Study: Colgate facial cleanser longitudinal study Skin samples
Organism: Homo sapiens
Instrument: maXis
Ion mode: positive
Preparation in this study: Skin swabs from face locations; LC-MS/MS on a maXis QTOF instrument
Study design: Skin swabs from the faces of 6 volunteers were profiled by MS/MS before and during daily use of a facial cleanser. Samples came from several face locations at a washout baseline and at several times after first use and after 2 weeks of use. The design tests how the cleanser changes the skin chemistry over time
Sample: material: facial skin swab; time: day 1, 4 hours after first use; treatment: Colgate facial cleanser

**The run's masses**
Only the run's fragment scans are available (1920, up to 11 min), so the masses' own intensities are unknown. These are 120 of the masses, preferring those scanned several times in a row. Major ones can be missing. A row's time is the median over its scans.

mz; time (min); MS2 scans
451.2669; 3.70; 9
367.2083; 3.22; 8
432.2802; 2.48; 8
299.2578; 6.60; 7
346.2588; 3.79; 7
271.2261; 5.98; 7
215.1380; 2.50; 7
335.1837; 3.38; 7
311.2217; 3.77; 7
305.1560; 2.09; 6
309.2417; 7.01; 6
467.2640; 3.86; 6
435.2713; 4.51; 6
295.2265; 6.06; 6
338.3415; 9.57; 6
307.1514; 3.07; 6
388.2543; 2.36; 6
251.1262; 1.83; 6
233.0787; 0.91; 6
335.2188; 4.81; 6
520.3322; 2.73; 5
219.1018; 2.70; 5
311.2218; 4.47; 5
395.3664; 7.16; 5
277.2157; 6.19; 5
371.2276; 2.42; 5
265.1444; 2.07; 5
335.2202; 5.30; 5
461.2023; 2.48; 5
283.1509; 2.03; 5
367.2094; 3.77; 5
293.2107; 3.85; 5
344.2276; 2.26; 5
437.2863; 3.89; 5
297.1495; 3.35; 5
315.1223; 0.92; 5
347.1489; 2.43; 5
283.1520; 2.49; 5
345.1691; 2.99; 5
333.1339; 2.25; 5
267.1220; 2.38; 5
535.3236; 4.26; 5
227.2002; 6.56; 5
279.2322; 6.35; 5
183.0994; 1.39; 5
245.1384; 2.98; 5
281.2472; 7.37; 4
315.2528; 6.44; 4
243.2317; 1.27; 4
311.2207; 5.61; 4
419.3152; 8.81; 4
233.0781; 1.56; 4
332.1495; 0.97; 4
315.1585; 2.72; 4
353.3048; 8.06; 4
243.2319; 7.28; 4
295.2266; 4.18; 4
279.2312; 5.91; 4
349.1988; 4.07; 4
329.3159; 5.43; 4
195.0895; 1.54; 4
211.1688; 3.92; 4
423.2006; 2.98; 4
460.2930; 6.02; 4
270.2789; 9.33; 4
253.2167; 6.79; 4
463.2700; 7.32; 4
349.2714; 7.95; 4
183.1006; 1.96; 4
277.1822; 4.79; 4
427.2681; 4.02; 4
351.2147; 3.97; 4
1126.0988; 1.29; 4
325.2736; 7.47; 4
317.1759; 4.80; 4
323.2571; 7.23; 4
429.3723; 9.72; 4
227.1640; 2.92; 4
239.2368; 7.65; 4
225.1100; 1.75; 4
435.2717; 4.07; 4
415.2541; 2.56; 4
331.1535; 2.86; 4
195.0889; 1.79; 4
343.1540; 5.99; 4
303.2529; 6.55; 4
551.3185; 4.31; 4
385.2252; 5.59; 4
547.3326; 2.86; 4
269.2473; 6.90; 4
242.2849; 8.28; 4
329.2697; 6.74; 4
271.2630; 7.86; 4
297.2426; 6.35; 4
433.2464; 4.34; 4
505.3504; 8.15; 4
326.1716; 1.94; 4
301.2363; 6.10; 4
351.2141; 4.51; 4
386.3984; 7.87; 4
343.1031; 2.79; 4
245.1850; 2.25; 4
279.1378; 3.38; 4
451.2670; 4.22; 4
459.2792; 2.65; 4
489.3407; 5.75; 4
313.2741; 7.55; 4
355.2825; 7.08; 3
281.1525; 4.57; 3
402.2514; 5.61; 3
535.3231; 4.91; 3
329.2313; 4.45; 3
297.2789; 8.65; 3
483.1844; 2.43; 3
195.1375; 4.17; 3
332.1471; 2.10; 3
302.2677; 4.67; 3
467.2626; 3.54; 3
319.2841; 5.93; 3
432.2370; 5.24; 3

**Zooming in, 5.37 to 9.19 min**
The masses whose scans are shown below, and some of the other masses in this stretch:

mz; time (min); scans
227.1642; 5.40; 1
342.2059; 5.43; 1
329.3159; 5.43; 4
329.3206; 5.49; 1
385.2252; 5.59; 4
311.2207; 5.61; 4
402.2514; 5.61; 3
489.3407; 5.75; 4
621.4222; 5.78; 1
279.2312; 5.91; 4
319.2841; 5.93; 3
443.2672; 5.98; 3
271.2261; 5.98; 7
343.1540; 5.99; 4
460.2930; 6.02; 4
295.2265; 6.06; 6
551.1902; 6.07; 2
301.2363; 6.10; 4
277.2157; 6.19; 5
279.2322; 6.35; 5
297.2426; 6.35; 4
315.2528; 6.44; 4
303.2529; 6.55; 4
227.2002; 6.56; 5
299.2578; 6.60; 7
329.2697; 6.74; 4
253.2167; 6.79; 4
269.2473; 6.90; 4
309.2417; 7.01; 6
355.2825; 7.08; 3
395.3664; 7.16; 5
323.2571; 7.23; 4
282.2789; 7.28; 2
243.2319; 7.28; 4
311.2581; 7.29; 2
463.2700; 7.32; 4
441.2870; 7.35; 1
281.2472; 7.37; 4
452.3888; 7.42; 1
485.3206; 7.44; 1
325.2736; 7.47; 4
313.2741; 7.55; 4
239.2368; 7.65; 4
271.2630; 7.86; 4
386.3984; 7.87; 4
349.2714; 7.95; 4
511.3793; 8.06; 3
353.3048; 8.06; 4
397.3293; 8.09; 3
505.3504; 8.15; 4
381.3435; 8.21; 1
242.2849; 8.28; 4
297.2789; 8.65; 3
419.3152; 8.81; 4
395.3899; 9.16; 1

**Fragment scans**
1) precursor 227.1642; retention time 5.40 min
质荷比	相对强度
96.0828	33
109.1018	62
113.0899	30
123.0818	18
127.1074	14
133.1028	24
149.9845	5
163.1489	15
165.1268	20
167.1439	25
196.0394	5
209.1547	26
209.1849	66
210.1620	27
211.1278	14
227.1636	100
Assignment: Best ion formula, uncertain: C13H23O3+. This scan alone may not settle the call.

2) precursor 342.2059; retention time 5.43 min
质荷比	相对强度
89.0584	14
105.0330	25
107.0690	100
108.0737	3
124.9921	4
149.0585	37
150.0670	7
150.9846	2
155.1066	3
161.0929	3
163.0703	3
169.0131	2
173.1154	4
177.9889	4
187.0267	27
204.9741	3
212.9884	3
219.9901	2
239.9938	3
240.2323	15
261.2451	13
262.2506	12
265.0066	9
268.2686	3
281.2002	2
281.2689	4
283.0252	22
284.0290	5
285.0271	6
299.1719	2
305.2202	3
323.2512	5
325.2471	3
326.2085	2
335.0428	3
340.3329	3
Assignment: Best ion formula, uncertain: C21H28NO3+.
Peaks:
- 105.0330 C7H5O+
- 107.0690 C4H11O3+
- 149.0585 C9H9O2+

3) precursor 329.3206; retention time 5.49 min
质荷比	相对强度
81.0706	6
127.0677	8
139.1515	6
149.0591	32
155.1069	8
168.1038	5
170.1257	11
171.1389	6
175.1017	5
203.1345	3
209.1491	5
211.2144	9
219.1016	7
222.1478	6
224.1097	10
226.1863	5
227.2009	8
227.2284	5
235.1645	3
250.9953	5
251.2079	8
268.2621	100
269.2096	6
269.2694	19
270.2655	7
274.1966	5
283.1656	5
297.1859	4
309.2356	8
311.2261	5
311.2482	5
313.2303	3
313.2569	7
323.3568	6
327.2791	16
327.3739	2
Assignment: By mass alone: 81.0706 C6H9+.

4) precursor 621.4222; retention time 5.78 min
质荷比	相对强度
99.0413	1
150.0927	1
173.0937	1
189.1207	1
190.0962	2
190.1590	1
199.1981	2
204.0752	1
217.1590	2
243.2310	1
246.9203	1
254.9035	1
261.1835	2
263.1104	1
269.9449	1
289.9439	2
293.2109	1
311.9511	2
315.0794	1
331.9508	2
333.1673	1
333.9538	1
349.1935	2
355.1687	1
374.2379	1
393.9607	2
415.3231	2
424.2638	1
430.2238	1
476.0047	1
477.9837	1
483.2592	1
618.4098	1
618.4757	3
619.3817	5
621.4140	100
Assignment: Ion formula C30H62NaO11+; adduct and structure open. This ion alone may not settle the call.

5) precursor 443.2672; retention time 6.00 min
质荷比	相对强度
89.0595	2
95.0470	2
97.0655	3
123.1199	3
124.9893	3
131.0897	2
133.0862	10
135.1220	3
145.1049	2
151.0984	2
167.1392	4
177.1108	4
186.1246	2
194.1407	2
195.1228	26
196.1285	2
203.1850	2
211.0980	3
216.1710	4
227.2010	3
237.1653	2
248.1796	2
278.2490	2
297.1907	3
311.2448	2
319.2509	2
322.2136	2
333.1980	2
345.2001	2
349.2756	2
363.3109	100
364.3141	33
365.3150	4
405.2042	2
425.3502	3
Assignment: Likely CCCCCCCCCCCCOCCOCCOCCOCCOS(=O)(=O)O or a close isomer (C20H42O8S, [M+H]+). Likely class: Organic sulfuric acids and derivatives.
Peaks:
- 133.0862 C6H13O3+
- 177.1108 C8H17O4+
- 195.1228 C8H19O5+
- 363.3109 C20H43O5+ (SO3 lost)

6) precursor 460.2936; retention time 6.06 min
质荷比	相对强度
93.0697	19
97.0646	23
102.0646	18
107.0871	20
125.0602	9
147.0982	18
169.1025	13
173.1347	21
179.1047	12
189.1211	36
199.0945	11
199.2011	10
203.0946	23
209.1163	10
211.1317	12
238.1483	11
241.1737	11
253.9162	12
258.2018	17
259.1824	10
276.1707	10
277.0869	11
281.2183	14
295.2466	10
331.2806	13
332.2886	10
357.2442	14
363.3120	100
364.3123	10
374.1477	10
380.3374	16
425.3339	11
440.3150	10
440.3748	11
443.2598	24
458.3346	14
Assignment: Elutes with scan 5, and the two masses fit one molecule, C20H42O8S, as [M+H]+ there and [M+NH4]+ here. So this ion is probably C20H46NO8S+.

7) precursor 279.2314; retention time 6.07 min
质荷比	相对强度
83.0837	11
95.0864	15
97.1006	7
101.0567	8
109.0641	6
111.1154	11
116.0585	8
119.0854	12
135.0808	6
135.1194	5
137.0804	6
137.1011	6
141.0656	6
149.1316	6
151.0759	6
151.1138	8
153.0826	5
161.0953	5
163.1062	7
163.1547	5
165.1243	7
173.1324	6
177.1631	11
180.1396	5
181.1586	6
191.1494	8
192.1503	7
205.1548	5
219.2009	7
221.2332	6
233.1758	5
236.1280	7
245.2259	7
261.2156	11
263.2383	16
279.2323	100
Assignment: Ion formula C18H31O2+; adduct and structure open.

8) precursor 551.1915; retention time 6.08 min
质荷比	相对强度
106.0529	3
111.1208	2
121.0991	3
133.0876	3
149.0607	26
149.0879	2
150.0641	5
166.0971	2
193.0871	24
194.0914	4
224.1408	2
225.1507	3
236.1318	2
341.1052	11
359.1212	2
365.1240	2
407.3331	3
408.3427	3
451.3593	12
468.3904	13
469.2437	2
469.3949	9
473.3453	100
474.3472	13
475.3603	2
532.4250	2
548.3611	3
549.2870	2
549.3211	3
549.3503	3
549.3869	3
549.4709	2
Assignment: Ion formula C30H31O10+; adduct and structure open. This scan alone may not settle the call. Some main peaks are unassigned, so the spectrum may be mixed.

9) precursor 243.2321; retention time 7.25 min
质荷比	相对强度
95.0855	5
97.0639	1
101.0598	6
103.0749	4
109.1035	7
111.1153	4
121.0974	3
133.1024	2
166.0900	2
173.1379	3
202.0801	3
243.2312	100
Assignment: C15H31O2+; most likely C15H30O2 as [M+H]+. No structure assigned.

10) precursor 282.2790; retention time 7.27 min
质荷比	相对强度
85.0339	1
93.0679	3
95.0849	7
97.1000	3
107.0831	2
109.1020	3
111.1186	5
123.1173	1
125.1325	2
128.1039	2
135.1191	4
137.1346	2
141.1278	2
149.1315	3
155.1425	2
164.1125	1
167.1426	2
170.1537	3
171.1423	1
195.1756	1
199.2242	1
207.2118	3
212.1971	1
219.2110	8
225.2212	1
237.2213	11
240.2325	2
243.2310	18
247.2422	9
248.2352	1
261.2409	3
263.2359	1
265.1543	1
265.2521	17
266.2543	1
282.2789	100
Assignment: Ion formula C18H36NO+; adduct and structure open.
Peaks:
- 95.0849 C7H11+
- 97.1000 C7H13+
- 123.1173 C9H15+
- 125.1325 C9H17+
- 141.1278 C9H17O+
- 149.1315 C11H17+
- 155.1425 C10H19O+
- 167.1426 C11H19O+
- 170.1537 C10H20NO+
- 219.2110 C16H27+
- 225.2212 C15H29O+ (C3H7N lost)
- 237.2213 C16H29O+ (C2H7N lost)
- 240.2325 C15H30NO+ (C3H6 lost)
- 247.2422 C18H31+ (H2O + NH3 lost)
- 248.2352 C17H30N+
- 265.2521 C18H33O+ (NH3 lost)
- 282.2789 C18H36NO+ precursor

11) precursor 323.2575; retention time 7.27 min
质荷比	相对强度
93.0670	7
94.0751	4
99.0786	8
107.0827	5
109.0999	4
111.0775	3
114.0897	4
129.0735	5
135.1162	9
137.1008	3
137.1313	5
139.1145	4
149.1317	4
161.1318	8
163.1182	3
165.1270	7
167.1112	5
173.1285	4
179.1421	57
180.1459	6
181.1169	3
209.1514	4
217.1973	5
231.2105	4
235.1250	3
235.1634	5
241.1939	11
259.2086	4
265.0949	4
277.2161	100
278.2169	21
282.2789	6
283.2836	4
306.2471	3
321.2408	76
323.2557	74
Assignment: Tentatively the lipid FA 19:3;O methyl ester (C20H34O3, [M+H]+).
Peaks:
- 99.0786 C6H11O+
- 109.0999 C8H13+
- 135.1162 C10H15+
- 137.1313 C10H17+
- 149.1317 C11H17+
- 161.1318 C12H17+
- 165.1270 C11H17O+
- 179.1421 C12H19O+
- 209.1514 C13H21O2+
- 241.1939 C18H25+
- 277.2161 C18H29O2+ (C2H6O lost)
- 323.2557 C20H35O3+ precursor

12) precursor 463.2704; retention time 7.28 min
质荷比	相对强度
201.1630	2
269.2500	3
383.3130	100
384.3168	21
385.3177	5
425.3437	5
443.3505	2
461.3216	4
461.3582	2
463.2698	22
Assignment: Tentatively 2-[2-(2-pentadecoxyethoxy)ethoxy]ethyl hydrogen sulfate, CCCCCCCCCCCCCCCOCCOCCOCCOS(=O)(=O)O or a related isomer (C21H44O7S, [M+Na]+). Likely class: Organic sulfuric acids and derivatives.
Peaks:
- 383.3130 C21H44NaO4+ (SO3 lost)
- 463.2698 C21H44NaO7S+ precursor

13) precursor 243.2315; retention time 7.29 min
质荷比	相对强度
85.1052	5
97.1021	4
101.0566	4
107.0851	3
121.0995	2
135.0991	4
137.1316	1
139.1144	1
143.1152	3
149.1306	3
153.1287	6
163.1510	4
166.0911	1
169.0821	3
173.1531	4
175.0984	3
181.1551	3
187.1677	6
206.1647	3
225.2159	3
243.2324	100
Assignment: Best ion formula, uncertain: C15H31O2+.

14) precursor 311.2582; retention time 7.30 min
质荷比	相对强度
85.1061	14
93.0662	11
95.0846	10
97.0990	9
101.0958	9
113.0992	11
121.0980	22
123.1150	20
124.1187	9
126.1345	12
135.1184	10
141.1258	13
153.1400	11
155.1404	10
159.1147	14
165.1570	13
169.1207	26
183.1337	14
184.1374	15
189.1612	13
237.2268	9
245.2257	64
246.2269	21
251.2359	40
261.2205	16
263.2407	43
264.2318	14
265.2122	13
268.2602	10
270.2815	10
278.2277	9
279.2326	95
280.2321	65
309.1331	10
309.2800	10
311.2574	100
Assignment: Best ion formula, uncertain: C19H35O3+.

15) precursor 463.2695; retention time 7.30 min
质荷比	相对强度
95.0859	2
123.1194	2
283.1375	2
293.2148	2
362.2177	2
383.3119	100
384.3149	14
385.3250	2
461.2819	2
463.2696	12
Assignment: Best ion formula, uncertain: C21H44NaO7S+. Likely class: Organic sulfuric acids and derivatives.
Peaks:
- 383.3119 C21H44NaO4+ (SO3 lost)
- 463.2696 C21H44NaO7S+ precursor
Chance of each structure for C21H44O7S [M+Na]+:
- 2-[2-(2-pentadecoxyethoxy)ethoxy]ethyl hydrogen sulfate, CCCCCCCCCCCCCCCOCCOCCOCCOS(=O)(=O)O 0.29
- other 0.71

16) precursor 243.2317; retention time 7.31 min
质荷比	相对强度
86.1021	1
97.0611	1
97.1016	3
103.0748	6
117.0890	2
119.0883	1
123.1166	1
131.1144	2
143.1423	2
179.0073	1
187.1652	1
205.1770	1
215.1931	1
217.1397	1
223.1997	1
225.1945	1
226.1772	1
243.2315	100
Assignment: C15H31O2+; most likely C15H30O2 as [M+H]+. No structure assigned.

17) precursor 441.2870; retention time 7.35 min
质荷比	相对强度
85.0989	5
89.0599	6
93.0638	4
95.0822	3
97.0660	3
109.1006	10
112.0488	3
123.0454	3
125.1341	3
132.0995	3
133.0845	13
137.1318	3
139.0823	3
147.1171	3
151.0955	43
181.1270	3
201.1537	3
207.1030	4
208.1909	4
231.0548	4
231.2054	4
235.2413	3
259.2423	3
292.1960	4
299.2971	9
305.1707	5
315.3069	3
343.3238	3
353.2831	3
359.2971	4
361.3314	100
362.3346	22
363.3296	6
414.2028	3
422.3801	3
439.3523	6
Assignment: Comes out with scan 12, and together they fit one molecule, C21H44O7S, as [M+Na]+ there and [M+H]+ here. Tentatively 2-[2-(2-pentadecoxyethoxy)ethoxy]ethyl hydrogen sulfate, CCCCCCCCCCCCCCCOCCOCCOCCOS(=O)(=O)O or a related isomer (C21H44O7S, [M+H]+).
Peaks:
- 89.0599 C4H9O2+
- 109.1006 C8H13+
- 133.0845 C6H13O3+
- 151.0955 C6H15O4+
- 361.3314 C21H45O4+ (SO3 lost)

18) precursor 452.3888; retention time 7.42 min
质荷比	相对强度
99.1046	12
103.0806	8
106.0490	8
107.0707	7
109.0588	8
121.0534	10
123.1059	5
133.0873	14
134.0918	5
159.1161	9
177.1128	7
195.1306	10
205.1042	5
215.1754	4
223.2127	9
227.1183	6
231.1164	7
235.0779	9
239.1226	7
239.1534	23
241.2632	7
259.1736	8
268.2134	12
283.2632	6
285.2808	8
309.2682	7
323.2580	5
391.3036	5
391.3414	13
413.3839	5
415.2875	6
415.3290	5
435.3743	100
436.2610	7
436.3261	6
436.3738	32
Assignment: By mass alone: 159.1161 C12H15+, 106.0490 C3H8NO3+.

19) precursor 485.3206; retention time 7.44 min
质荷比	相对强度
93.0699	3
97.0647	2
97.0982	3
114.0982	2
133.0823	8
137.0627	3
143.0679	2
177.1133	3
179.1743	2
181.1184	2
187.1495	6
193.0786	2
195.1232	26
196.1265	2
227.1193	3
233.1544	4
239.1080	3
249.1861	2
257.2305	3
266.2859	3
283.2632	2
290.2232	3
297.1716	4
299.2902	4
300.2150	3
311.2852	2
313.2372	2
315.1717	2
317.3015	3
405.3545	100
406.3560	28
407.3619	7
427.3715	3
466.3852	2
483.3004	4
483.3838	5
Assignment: Best ion formula, uncertain: C28H46NaO5+. This ion alone may not settle the call. Some main peaks are unassigned, so the spectrum may be mixed.

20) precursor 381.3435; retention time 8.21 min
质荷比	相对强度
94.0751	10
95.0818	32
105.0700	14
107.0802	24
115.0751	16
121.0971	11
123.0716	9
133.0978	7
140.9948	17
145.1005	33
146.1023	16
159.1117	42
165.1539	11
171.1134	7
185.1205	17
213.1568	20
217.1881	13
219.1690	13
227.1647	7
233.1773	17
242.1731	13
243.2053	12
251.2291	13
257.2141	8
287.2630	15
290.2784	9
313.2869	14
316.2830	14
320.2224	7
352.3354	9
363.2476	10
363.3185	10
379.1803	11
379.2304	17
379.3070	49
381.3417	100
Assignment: Precursor loses C3H9NO2 to 290.2784. By mass alone: 145.1005 C11H13+, 107.0802 C3H11N2O2+, 105.0700 C8H9+.

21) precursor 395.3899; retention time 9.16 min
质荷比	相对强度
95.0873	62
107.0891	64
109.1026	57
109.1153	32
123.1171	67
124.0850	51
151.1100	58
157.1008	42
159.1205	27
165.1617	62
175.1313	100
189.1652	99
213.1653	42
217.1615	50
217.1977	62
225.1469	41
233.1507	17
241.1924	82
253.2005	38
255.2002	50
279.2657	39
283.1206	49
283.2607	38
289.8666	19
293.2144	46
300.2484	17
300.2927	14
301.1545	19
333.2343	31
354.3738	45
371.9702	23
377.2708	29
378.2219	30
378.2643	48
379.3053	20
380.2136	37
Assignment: By mass alone: 157.1008 C12H13+, 123.1171 C9H15+.

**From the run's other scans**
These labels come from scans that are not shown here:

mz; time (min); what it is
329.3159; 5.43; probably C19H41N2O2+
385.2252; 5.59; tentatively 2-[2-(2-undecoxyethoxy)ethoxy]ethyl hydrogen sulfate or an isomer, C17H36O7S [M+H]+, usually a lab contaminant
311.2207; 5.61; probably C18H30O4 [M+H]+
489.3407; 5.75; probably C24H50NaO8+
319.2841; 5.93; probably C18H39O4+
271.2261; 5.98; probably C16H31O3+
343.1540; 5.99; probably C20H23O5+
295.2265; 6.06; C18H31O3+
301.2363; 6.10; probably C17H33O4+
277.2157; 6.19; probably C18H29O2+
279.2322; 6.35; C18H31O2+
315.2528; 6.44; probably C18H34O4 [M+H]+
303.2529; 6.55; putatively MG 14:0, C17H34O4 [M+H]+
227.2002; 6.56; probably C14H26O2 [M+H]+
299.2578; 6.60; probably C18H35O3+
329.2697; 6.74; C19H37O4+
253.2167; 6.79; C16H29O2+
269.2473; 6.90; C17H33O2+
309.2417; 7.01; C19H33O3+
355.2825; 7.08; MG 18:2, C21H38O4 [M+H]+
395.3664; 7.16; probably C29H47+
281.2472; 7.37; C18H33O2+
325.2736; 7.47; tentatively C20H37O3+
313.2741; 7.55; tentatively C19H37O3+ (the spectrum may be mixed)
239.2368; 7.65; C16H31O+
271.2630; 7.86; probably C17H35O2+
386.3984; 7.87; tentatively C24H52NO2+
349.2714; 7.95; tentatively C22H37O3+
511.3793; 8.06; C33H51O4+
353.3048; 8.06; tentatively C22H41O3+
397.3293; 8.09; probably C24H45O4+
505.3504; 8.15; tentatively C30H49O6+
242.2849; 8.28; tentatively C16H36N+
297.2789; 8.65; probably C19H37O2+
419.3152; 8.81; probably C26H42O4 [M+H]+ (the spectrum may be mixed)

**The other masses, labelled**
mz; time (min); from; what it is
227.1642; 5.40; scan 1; tentatively C13H23O3+
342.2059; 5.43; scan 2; tentatively C21H28NO3+
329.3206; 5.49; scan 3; unassigned
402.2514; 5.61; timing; probably [M+NH4]+ of the molecule that gives 385.2252 (C17H36O7S), usually a lab contaminant
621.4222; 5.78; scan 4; probably C30H62NaO11+
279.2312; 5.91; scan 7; probably C18H31O2+
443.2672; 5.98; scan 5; likely CCCCCCCCCCCCOCCOCCOCCOCCOS(=O)(=O)O or an isomer, C20H42O8S [M+H]+, usually a lab contaminant
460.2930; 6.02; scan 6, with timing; probably [M+NH4]+ of the molecule that gives 443.2672 (likely CCCCCCCCCCCCOCCOCCOCCOCCOS(=O)(=O)O or an isomer), usually a lab contaminant
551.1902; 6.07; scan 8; probably C30H31O10+ (the spectrum may be mixed)
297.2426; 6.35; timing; probably [M+H-H2O]+ of the molecule that gives 315.2528 (C18H34O4)
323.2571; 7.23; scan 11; tentatively FA 19:3;O methyl ester, C20H34O3 [M+H]+
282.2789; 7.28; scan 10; C18H36NO+
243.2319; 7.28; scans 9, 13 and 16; probably C15H30O2 [M+H]+
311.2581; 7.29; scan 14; tentatively C19H35O3+
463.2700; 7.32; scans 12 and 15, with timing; probably [M+Na]+ of the molecule that gives 441.2870 (C21H44O7S), usually a lab contaminant
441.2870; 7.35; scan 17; tentatively 2-[2-(2-pentadecoxyethoxy)ethoxy]ethyl hydrogen sulfate or an isomer, C21H44O7S [M+H]+, usually a lab contaminant
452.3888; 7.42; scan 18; unassigned
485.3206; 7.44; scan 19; tentatively C28H46NaO5+ (the spectrum may be mixed)
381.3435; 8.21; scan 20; unassigned
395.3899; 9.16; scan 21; unassigned

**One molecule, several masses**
- At 5.59 min, 2 masses probably come from one molecule, tentatively 2-[2-(2-undecoxyethoxy)ethoxy]ethyl hydrogen sulfate or an isomer (C17H36O7S), usually a lab contaminant: 385.2252 [M+H]+ and 402.2514 [M+NH4]+.
- At 5.98 min, 2 masses probably come from one molecule, likely CCCCCCCCCCCCOCCOCCOCCOCCOS(=O)(=O)O or an isomer (C20H42O8S), usually a lab contaminant: 443.2672 [M+H]+ and 460.2930 [M+NH4]+.
- At 6.44 min, 2 masses probably come from one molecule, C18H34O4: 315.2528 [M+H]+ and 297.2426 [M+H-H2O]+.
- At 7.35 min, 2 masses probably come from one molecule, tentatively 2-[2-(2-pentadecoxyethoxy)ethoxy]ethyl hydrogen sulfate or an isomer (C21H44O7S), usually a lab contaminant: 441.2870 [M+H]+ and 463.2700 [M+Na]+.